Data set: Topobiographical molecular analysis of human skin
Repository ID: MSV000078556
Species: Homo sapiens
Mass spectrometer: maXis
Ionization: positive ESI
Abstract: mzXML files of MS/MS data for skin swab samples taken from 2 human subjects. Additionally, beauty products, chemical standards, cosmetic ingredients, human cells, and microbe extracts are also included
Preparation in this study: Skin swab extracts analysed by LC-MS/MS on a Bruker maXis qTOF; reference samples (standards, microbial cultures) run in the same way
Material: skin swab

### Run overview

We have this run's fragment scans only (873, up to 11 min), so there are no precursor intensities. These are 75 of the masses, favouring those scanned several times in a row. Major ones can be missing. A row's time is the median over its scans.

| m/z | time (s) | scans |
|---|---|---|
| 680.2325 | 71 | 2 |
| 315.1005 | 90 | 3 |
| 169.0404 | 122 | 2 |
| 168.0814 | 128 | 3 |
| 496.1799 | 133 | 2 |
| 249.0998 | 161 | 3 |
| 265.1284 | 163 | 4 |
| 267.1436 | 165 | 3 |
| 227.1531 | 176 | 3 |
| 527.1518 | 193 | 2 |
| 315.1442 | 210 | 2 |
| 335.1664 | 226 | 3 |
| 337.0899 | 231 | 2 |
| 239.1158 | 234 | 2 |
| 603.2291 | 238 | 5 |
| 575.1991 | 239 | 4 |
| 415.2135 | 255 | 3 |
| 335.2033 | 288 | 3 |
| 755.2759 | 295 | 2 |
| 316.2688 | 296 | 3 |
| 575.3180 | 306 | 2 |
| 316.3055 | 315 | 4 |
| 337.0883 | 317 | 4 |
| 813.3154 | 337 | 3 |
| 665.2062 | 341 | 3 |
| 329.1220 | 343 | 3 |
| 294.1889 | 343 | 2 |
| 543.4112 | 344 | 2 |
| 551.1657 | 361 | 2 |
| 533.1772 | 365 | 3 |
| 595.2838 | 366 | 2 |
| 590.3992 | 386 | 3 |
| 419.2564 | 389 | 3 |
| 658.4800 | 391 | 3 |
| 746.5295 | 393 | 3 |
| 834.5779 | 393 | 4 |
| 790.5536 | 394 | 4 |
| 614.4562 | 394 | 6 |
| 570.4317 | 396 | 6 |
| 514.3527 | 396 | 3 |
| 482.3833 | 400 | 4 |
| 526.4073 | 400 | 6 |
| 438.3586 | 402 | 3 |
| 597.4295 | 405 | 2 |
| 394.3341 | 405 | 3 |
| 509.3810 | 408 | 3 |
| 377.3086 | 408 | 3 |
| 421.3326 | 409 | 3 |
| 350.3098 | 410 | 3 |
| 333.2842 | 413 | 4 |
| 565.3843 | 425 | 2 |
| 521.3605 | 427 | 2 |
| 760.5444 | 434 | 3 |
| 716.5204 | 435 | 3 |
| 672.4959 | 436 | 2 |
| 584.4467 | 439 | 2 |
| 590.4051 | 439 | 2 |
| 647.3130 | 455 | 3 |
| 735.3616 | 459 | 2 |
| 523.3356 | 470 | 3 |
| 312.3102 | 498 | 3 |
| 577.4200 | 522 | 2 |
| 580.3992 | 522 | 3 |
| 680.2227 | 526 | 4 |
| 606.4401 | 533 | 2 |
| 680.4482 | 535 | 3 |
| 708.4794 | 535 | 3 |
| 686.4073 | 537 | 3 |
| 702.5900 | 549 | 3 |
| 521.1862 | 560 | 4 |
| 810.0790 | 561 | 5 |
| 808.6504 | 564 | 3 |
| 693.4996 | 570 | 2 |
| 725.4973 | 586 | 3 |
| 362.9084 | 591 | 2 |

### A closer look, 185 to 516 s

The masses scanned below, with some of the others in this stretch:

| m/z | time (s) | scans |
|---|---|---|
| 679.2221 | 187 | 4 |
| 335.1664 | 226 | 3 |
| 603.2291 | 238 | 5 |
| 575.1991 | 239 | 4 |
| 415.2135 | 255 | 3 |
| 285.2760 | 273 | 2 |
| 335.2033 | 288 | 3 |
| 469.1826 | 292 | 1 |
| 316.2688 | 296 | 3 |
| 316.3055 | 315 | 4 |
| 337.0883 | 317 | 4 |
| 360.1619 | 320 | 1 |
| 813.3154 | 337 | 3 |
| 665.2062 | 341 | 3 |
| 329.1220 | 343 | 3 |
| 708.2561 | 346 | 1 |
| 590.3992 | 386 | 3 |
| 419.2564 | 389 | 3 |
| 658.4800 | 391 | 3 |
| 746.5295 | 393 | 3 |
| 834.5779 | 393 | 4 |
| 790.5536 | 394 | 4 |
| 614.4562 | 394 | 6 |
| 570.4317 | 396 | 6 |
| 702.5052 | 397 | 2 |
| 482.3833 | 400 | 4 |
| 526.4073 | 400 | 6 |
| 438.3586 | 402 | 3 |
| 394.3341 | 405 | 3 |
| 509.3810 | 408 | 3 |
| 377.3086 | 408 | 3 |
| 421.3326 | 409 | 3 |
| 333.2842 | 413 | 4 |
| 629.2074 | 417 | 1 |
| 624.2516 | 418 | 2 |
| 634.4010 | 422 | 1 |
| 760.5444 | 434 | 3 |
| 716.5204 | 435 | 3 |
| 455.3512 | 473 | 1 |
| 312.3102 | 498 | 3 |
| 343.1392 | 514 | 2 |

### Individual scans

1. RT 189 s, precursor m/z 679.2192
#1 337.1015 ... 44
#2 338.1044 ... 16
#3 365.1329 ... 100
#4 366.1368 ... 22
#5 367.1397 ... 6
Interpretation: Tentative composition C30H40NaO16+. Another ion of the same compound would help confirm this.

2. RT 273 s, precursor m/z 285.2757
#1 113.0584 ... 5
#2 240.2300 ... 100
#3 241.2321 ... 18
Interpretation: Tentative composition C18H37O2+. This scan alone may not settle the call.

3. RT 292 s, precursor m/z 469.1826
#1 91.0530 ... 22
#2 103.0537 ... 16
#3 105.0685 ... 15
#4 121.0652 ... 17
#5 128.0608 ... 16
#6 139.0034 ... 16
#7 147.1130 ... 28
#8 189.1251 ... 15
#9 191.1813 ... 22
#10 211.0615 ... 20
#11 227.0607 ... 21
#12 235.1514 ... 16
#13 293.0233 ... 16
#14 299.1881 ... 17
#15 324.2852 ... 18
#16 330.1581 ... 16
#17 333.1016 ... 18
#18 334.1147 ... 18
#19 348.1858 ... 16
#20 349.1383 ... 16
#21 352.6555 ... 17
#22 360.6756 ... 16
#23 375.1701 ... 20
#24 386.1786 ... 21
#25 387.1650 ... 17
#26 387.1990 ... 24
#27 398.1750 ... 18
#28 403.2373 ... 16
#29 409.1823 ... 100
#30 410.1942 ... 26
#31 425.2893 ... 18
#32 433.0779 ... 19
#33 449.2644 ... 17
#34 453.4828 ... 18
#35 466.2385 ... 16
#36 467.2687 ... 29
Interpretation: Tentative composition C24H30NaO8+. This scan alone may not settle the call.

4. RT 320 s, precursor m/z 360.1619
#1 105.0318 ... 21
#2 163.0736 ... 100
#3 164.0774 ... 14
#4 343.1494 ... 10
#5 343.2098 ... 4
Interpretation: C16H26NO8+; most likely C16H22O8 as [M+NH4]+. No structure assigned.
Fragment ions:
  105.0318 C7H5O+
  163.0736 C10H11O2+ (loss of C6H15NO6)

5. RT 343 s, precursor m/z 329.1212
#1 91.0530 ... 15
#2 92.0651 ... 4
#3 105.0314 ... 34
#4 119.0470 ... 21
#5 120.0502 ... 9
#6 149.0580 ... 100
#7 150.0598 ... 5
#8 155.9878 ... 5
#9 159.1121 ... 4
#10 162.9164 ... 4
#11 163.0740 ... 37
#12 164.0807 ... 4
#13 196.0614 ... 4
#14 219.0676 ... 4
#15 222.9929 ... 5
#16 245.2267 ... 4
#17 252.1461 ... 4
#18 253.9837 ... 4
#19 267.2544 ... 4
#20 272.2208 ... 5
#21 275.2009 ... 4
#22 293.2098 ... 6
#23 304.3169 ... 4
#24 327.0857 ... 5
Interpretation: C16H17N4O4+; most likely C16H16N4O4 as [M+H]+. No structure assigned. This scan alone may not settle the call.
Fragment ions:
  91.0530 C7H7+
  149.0580 C9H9O2+ (loss of C7H8N4O2)
  163.0740 C10H11O2+ (loss of C6H6N4O2)
  164.0807 C8H10N3O+ (loss of C8H7NO3)

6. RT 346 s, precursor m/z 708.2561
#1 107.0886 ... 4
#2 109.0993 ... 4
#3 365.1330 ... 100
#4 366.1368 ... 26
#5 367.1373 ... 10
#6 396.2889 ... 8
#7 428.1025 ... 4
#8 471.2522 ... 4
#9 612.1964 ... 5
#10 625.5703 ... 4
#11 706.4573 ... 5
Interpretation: Tentative composition C32H44NaO16+. What was isolated is the M+1 isotope of that ion.

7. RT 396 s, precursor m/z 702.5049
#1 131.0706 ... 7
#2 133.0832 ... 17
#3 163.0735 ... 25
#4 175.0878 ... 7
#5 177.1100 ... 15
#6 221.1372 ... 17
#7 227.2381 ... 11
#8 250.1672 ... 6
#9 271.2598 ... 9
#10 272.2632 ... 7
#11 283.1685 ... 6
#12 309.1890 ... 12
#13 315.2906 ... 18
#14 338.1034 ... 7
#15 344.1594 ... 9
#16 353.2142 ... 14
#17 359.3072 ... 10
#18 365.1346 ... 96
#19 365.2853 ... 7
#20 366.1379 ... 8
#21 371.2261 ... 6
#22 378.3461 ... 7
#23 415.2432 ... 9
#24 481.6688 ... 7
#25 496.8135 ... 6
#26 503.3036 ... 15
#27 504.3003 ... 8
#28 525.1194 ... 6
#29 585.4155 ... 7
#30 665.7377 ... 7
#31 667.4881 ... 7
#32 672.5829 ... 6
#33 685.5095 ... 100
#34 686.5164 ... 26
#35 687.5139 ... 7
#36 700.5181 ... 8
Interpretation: Tentative composition C38H73NO8P+. This spectrum alone may not be enough to confirm it.
Fragment ions:
  131.0706 C6H11O3+
  163.0735 C10H11O2+
  227.2381 C15H31O+
  271.2598 C17H35O2+
  415.2432 C18H40O8P+
  504.3003 C25H47NO7P+ (loss of C13H26O)

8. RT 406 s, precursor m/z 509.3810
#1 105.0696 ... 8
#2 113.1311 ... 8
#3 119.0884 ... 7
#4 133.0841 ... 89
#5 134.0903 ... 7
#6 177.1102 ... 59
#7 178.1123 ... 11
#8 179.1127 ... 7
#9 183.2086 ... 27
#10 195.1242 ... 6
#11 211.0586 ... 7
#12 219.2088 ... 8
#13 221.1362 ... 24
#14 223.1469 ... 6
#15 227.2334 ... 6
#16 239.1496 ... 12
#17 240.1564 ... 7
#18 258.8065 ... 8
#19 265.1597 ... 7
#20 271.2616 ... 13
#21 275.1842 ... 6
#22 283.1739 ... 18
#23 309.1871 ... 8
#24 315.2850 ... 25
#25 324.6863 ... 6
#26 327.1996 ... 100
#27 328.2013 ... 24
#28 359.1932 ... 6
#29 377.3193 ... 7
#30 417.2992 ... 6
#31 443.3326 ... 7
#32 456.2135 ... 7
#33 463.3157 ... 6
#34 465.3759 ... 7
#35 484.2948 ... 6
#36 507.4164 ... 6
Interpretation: Tentative composition C30H53O6+. This scan alone may not settle the call.
Fragment ions:
  105.0696 C8H9+
  113.1311 C8H17+
  183.2086 C13H27+
  211.0586 C10H11O5+
  219.2088 C16H27+
  223.1469 C17H19+
  227.2334 C15H31O+
  239.1496 C10H23O6+
  265.1597 C19H21O+
  271.2616 C17H35O2+
  275.1842 C14H27O5+
  315.2850 C19H39O3+ (loss of C11H14O3)
  377.3193 C28H41+
  443.3326 C25H47O6+ (loss of C5H6)

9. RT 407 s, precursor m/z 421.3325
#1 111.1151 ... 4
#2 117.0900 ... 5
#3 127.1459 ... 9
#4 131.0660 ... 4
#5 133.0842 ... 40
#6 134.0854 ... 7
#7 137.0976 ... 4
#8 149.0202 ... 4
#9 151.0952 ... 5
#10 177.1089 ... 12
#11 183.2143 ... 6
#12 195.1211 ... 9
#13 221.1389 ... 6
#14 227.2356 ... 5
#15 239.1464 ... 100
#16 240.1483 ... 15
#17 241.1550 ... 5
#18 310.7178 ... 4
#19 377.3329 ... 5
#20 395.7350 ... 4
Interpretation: Tentative composition C26H45O4+. This scan alone may not settle the call. Some main peaks are unassigned, so the spectrum may be mixed.

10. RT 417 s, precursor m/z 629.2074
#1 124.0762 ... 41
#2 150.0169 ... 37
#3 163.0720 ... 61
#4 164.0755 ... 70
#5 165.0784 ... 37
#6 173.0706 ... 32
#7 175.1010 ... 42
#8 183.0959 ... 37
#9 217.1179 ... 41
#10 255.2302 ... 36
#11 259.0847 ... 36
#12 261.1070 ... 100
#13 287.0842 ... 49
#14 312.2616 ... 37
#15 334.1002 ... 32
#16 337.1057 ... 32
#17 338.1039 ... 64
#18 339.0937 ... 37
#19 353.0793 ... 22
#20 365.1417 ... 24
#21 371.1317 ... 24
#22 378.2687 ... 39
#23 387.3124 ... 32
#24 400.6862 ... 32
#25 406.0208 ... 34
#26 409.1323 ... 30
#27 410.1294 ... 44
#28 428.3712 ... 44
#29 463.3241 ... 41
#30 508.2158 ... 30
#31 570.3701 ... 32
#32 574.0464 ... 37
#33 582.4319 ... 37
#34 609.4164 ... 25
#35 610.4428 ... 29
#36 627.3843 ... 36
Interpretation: Tentative composition C26H38NaO16+. Another ion of the same compound would help confirm this.

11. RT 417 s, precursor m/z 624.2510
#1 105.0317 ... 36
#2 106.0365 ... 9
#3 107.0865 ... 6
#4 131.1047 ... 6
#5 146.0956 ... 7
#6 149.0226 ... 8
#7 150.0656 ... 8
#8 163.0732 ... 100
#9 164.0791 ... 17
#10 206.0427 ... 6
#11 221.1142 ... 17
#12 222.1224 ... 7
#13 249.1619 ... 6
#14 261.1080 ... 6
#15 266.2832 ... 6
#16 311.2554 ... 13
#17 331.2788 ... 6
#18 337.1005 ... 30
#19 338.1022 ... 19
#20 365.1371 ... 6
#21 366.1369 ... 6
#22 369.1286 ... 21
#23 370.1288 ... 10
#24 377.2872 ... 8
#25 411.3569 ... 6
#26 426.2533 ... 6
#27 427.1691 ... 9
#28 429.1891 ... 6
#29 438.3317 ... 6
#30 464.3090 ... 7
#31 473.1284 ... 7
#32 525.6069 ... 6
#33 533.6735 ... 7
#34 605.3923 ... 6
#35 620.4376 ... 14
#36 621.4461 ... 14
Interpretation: Tentative composition C26H42NO16+. This scan alone may not settle the call.
Fragment ions:
  105.0317 C7H5O+
  107.0865 C8H11+
  131.1047 C7H15O2+
  146.0956 C10H12N+
  149.0226 C8H5O3+
  163.0732 C10H11O2+
  206.0427 C10H8NO4+
  221.1142 C13H17O3+
  249.1619 C19H21+
  261.1080 C15H17O4+
  266.2832 C18H36N+
  311.2554 C19H35O3+
  366.1369 C14H24NO10+
  370.1288 C13H24NO11+
  427.1691 C24H27O7+

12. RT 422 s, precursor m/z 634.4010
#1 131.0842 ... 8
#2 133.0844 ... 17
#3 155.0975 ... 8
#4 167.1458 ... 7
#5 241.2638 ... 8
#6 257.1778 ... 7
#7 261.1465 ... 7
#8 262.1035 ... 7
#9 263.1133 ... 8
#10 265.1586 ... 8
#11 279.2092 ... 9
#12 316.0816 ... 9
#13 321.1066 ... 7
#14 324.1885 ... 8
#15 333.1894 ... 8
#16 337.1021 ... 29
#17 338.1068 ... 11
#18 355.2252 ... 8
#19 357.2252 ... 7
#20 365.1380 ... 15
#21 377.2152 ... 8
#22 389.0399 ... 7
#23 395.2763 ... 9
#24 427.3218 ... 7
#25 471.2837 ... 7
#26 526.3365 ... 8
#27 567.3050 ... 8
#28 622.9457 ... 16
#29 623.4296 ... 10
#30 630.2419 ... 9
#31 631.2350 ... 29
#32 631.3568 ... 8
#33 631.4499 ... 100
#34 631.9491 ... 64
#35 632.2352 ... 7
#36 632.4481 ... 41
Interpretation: Tentative composition C32H61NO9P+. This scan alone may not settle the call. Some main peaks are unassigned, so the spectrum may be mixed.

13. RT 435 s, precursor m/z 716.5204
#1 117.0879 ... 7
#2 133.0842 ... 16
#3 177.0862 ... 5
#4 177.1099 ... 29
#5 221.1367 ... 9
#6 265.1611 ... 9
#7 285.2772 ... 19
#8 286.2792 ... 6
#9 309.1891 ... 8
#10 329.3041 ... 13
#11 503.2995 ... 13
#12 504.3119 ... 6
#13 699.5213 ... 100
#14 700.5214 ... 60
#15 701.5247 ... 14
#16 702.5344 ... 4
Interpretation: Tentative composition C35H74NO13+.

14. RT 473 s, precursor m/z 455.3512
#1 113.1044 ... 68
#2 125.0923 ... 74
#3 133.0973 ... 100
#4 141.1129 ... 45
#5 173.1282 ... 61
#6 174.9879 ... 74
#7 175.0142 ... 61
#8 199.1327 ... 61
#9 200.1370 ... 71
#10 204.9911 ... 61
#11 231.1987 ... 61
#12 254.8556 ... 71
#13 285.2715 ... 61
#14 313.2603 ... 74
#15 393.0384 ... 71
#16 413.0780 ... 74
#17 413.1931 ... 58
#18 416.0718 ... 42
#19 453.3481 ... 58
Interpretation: Tentative composition C30H47O3+. Another ion of the same compound would help confirm this.

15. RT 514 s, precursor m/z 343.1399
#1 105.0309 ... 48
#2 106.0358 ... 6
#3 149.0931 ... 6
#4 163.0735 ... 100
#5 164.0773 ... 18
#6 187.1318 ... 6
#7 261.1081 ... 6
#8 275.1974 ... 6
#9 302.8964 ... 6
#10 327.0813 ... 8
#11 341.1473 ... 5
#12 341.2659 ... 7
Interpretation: Tentative composition C16H23O8+. This scan alone may not settle the call.
Fragment ions:
  163.0735 C10H11O2+ (loss of C6H12O6)
  187.1318 C10H19O3+ (loss of C6H4O5)
  261.1081 C15H17O4+

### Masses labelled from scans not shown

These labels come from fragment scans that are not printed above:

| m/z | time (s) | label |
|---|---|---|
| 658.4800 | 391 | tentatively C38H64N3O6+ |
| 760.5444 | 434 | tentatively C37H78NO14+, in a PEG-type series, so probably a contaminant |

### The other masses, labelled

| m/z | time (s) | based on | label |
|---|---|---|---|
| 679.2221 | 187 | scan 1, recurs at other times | tentatively C30H40NaO16+ (perhaps background, or a peak's tail) |
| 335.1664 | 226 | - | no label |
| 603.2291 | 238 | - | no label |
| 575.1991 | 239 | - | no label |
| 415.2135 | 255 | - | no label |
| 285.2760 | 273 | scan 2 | tentatively C18H37O2+ |
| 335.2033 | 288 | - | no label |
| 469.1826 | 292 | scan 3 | tentatively C24H30NaO8+ |
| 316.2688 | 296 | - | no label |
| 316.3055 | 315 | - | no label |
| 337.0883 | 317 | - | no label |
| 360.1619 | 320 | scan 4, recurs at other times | probably C16H22O8 [M+NH4]+ (perhaps background, or a peak's tail) |
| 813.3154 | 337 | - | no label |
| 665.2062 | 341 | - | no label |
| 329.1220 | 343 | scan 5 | probably C16H16N4O4 [M+H]+ |
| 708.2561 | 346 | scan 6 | perhaps an isotope peak of C32H44NaO16+ |
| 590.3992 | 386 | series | likely a PEG-type polymer or detergent, one of a series with steps of C2H4O |
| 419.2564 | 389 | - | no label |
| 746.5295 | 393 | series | likely a PEG-type polymer or detergent, one of a series with steps of C2H4O |
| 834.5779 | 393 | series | likely a PEG-type polymer or detergent, one of a series with steps of C2H4O |
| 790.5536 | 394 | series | likely a PEG-type polymer or detergent, one of a series with steps of C2H4O |
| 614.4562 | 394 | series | likely a PEG-type polymer or detergent, one of a series with steps of C2H4O |
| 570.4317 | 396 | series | likely a PEG-type polymer or detergent, one of a series with steps of C2H4O |
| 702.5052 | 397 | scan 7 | tentatively C38H73NO8P+, in a PEG-type series, so probably a contaminant |
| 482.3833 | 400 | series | likely a PEG-type polymer or detergent, one of a series with steps of C2H4O |
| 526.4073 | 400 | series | likely a PEG-type polymer or detergent, one of a series with steps of C2H4O |
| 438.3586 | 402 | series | likely a PEG-type polymer or detergent, one of a series with steps of C2H4O |
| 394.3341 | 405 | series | likely a PEG-type polymer or detergent, one of a series with steps of C2H4O |
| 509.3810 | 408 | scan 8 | tentatively C30H53O6+, in a PEG-type series, so probably a contaminant |
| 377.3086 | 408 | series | likely a PEG-type polymer or detergent, one of a series with steps of C2H4O |
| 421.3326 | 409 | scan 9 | tentatively C26H45O4+ (the spectrum may be mixed), in a PEG-type series, so probably a contaminant |
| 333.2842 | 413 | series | likely a PEG-type polymer or detergent, one of a series with steps of C2H4O |
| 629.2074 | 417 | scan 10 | tentatively C26H38NaO16+ |
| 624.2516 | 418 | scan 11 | tentatively C26H42NO16+ |
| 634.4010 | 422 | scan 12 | tentatively C32H61NO9P+ (the spectrum may be mixed), in a PEG-type series, so probably a contaminant |
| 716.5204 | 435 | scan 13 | tentatively C35H74NO13+, in a PEG-type series, so probably a contaminant |
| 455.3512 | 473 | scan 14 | tentatively C30H47O3+ |
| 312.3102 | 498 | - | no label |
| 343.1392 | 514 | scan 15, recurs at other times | tentatively C16H23O8+ (perhaps background, or a peak's tail) |